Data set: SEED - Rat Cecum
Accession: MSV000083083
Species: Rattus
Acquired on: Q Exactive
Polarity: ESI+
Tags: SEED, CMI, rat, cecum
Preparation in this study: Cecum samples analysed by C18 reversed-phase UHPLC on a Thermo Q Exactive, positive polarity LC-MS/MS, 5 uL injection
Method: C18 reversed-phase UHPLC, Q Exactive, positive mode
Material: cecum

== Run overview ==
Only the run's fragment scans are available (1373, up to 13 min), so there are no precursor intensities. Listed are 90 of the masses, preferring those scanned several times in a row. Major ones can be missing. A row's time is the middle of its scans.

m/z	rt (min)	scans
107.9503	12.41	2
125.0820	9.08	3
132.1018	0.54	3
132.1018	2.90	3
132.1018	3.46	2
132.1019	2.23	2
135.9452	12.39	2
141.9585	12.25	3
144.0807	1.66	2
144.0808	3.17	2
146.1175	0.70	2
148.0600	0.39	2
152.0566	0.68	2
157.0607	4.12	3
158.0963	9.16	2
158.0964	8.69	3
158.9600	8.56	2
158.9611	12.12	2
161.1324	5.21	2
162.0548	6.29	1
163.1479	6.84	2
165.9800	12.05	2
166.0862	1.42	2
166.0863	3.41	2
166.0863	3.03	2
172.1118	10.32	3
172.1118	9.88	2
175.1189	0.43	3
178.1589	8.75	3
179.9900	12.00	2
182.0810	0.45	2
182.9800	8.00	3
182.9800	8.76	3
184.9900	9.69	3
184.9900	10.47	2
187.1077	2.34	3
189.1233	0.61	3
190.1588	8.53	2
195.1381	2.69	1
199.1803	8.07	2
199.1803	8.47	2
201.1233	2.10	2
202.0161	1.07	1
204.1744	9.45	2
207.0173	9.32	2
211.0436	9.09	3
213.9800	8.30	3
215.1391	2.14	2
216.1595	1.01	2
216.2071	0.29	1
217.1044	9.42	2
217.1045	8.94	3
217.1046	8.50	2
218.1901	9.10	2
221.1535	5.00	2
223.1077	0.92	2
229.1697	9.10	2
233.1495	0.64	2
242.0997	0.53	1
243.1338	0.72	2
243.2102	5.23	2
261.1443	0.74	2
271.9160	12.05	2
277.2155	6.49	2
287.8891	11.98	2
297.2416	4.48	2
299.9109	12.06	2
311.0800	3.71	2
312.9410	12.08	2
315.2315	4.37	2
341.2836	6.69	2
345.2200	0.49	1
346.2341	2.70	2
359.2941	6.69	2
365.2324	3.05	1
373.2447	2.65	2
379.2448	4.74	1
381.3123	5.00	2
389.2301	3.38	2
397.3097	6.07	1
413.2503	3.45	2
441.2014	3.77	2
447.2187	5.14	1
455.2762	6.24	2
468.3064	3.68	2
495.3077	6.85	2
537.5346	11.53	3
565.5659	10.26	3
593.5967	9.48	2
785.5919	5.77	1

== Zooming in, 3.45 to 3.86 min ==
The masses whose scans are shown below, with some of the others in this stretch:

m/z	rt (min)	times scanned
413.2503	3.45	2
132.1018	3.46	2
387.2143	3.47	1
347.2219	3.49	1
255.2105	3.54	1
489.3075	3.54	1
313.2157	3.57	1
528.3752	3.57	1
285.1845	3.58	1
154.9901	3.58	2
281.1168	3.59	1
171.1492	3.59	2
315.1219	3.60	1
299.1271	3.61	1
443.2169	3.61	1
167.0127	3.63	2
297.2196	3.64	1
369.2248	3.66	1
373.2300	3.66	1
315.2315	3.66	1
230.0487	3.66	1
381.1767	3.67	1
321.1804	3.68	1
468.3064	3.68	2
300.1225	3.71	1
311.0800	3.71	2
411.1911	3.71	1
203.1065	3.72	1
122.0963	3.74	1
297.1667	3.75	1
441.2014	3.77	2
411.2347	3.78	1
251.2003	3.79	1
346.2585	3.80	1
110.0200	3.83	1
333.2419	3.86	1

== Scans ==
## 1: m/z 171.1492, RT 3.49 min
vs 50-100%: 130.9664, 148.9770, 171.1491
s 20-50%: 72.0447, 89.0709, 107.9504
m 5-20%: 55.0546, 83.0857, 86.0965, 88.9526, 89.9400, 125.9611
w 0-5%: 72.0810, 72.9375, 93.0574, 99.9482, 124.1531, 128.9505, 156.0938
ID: Peaks explained: 89.0709 C3H9N2O+, 83.0857 C6H11+, 72.0447 C3H6NO+. Ion formula probably C9H19N2O+. Some main peaks are unassigned, so the spectrum may be mixed.

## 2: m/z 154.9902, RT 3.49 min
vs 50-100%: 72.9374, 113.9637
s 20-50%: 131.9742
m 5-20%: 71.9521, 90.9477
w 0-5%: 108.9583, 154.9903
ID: Reads as inorganic or metal-containing ion.

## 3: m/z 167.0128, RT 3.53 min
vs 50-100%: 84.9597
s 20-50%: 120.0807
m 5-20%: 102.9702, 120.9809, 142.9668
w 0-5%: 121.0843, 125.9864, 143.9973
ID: Probably not a sample metabolite as such: calcium adduct ion, CaC5H7N2O2+.

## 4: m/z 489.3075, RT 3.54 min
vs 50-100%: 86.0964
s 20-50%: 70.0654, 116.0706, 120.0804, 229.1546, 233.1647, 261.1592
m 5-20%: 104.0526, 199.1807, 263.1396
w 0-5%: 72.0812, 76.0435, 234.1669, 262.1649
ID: Fragments: 261.1592 C15H21N2O2+, 233.1647 C14H21N2O+, 229.1546 C11H21N2O3+, 120.0804 C8H10N+, 86.0964 C5H12N+, 70.0654 C4H8N+. Composition C26H41N4O5+; not identified further.

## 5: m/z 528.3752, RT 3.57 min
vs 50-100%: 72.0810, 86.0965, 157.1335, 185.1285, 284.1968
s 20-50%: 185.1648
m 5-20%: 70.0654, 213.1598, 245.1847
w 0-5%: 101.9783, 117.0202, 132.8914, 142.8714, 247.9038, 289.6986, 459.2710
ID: Peaks explained: 185.1285 C9H17N2O2+, 157.1335 C8H17N2O+, 86.0965 C5H12N+. Likely formula C26H49N5O6 ([M+H]+, ion C26H50N5O6+).

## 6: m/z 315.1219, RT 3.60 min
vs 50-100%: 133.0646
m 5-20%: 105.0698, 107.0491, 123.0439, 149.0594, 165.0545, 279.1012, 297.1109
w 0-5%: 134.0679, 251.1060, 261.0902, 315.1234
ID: Assigned ions: 297.1109 C18H17O4+, 279.1012 C18H15O3+, 149.0594 C9H9O2+, 133.0646 C9H9O+, 123.0439 C7H7O2+, 107.0491 C7H7O+. Likely formula C18H18O5 ([M+H]+, ion C18H19O5+).
Chance of each structure for C18H18O5 [M+H]+: 5-Hydroxyenterolactone, O=C1OCC(Cc2cccc(O)c2)C1Cc1cc(O)cc(O)c1 (0.26) | 4'-Hydroxyenterolactone, O=C1OCC(Cc2ccc(O)c(O)c2)C1Cc1cccc(O)c1 (0.10) | 4-Hydroxyenterolactone, O=C1OCC(Cc2cccc(O)c2)C1Cc1ccc(O)c(O)c1 (0.08) | 6'-Hydroxyenterolactone, O=C1OCC(Cc2cc(O)ccc2O)C1Cc1cccc(O)c1 (0.04) | 6-Hydroxyenterolactone, O=C1OCC(Cc2cccc(O)c2)C1Cc1cc(O)ccc1O (0.04) | other (0.48)

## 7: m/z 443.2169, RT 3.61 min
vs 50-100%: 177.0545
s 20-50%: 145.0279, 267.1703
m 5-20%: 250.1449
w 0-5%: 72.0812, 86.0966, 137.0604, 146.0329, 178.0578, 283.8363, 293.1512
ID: Assigned product ions: 267.1703 C14H23N2O3+, 177.0545 C10H9O3+, 145.0279 C9H5O2+. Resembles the [M+H]+ spectrum of Diferuloyl putrescine (COc1cc(C=CC(=O)NCCCCNC(=O)C=Cc2ccc(O)c(OC)c2)ccc1O, m/z 441.2020); the precursor differs by +H2. 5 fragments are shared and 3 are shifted. Formula C24H30N2O6, [M+H]+. Reads as two more hydrogens (a reduced form). The link is tentative.

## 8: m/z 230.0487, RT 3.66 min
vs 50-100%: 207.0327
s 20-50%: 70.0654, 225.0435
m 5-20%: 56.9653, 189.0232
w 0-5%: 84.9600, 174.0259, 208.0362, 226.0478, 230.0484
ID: Reads as siloxane background ion.

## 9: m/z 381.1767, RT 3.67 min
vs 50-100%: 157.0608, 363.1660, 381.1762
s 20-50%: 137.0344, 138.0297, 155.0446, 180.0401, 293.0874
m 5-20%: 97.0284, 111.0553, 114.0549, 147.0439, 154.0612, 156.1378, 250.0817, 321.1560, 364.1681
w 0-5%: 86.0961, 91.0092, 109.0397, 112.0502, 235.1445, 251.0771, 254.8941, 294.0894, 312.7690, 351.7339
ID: Fragments: 363.1660 C17H23N4O5+, 157.0608 C6H9N2O3+. Likely formula C17H24N4O6 ([M+H]+, ion C17H25N4O6+).

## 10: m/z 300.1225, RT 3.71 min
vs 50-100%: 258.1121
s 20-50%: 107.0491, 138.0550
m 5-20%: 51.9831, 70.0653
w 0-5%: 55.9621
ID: Peaks explained: 258.1121 C15H16NO3+, 138.0550 C7H8NO2+, 107.0491 C7H7O+, 70.0653 C4H8N+. Likely formula C17H17NO4 ([M+H]+, ion C17H18NO4+).
Chance of each structure for C17H17NO4 [M+H]+: CC(=O)N1CC(c2ccc(O)cc2)Cc2c(O)cc(O)cc21 (in silico) (0.06) | CC(=O)Nc1cc2c(cc1O)OCC(c1ccc(O)cc1)C2 (in silico) (0.05) | other (0.89)

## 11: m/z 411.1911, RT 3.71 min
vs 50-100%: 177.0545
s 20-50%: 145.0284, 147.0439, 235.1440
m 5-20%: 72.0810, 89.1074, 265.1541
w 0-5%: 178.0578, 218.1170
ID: Peaks explained: 177.0545 C10H9O3+, 147.0439 C9H7O2+. Likely COc1cc(C=CC(=O)NCCCCNC(=O)C=Cc2ccc(O)cc2)ccc1O (C23H26N2O5, [M+H]+).
Chance of each structure for C23H26N2O5 [M+H]+: COc1cc(C=CC(=O)NCCCCNC(=O)C=Cc2ccc(O)cc2)ccc1O (0.73) | Coumaroyl feruloylputrescine, COc1cc(C=CC(=O)N(CCCCN)C(=O)C=Cc2ccc(O)cc2)ccc1O (0.04) | other (0.23)

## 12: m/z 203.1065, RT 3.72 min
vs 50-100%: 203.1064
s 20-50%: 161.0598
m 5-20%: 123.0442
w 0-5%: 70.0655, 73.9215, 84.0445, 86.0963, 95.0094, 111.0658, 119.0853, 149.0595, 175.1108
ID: Neutral losses: CO to 175.1108, C3H6 to 161.0598. Small ions: 123.0442 C7H7O2+, 119.0853 C9H11+, 111.0658 C4H7N4+, 86.0963 C5H12N+, 70.0655 C4H8N+. Possible markers: 70.0655 (proline immonium).

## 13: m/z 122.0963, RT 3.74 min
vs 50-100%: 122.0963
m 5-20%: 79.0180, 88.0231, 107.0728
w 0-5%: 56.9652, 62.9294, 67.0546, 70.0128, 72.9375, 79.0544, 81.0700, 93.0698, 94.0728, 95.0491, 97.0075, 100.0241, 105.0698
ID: Assigned product ions: 93.0698 C7H9+, 79.0544 C6H7+. Likely formula C8H11N ([M+H]+, ion C8H12N+).

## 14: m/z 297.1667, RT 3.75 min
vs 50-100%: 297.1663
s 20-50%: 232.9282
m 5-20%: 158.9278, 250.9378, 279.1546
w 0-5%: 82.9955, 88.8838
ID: Reads as inorganic or metal-containing ion.

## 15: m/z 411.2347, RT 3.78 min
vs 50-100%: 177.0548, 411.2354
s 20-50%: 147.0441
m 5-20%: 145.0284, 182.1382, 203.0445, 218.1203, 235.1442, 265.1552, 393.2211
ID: Ion formula probably C20H36NaO7+. This scan alone may not settle the call.

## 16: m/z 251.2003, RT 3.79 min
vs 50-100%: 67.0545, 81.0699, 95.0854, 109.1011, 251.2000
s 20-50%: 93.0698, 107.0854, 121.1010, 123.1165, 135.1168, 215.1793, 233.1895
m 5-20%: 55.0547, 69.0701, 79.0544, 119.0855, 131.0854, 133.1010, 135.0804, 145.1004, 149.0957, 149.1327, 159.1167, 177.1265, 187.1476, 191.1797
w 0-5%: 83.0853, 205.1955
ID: Peaks explained: 95.0854 C7H11+, 81.0699 C6H9+. Composition C16H27O2+; not identified further.

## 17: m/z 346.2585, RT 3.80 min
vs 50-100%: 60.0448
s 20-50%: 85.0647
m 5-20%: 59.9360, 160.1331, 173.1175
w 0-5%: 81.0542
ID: Ion formula probably C18H36NO5+. This scan alone may not settle the call.

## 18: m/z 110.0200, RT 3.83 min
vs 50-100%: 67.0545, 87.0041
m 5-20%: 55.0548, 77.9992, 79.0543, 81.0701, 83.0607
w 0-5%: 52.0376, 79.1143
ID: Reads as inorganic or metal-containing ion. This scan alone may not settle the call.

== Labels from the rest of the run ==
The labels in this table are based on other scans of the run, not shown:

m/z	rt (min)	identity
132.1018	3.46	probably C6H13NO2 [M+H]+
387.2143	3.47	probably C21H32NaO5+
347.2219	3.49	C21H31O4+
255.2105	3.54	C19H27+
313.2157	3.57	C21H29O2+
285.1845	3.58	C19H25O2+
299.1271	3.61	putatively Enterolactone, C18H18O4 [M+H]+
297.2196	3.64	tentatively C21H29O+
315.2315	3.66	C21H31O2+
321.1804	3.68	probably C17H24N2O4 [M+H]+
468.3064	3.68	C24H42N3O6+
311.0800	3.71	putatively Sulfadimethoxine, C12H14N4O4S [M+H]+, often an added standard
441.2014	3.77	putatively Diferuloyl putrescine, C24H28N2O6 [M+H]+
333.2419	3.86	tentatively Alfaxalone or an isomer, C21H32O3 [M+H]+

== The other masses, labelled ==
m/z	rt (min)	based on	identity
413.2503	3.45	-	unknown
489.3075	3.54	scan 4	C26H41N4O5+
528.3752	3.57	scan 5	probably C26H49N5O6 [M+H]+
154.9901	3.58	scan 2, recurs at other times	probably an inorganic or metal-containing ion (perhaps background, or a peak's tail)
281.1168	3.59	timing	probably [M+H-H2O]+ of the molecule that gives 299.1271 (putatively Enterolactone)
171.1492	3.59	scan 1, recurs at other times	tentatively C9H19N2O+ (the spectrum may be mixed) (perhaps background, or a peak's tail)
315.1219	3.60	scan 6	probably C18H18O5 [M+H]+
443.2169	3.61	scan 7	probably C24H30N2O6 [M+H]+
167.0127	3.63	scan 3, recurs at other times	probably a calcium adduct ion (perhaps background, or a peak's tail)
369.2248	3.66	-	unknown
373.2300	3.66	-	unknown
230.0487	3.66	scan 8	probably a siloxane background ion
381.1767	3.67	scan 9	probably C17H24N4O6 [M+H]+
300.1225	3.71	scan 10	probably C17H17NO4 [M+H]+
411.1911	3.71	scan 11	likely COc1cc(C=CC(=O)NCCCCNC(=O)C=Cc2ccc(O)cc2)ccc1O, C23H26N2O5 [M+H]+
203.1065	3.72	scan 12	unknown
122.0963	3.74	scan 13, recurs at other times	probably C8H11N [M+H]+ (perhaps background, or a peak's tail)
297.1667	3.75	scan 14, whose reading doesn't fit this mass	unknown
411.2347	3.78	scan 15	tentatively C20H36NaO7+
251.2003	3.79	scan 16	C16H27O2+
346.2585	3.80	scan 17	tentatively C18H36NO5+
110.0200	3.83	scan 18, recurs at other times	probably an inorganic or metal-containing ion (perhaps background, or a peak's tail)

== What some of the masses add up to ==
- At 3.61 min, 2 masses probably come from one molecule, putatively Enterolactone (C18H18O4): 299.1271 [M+H]+ and 281.1168 [M+H-H2O]+.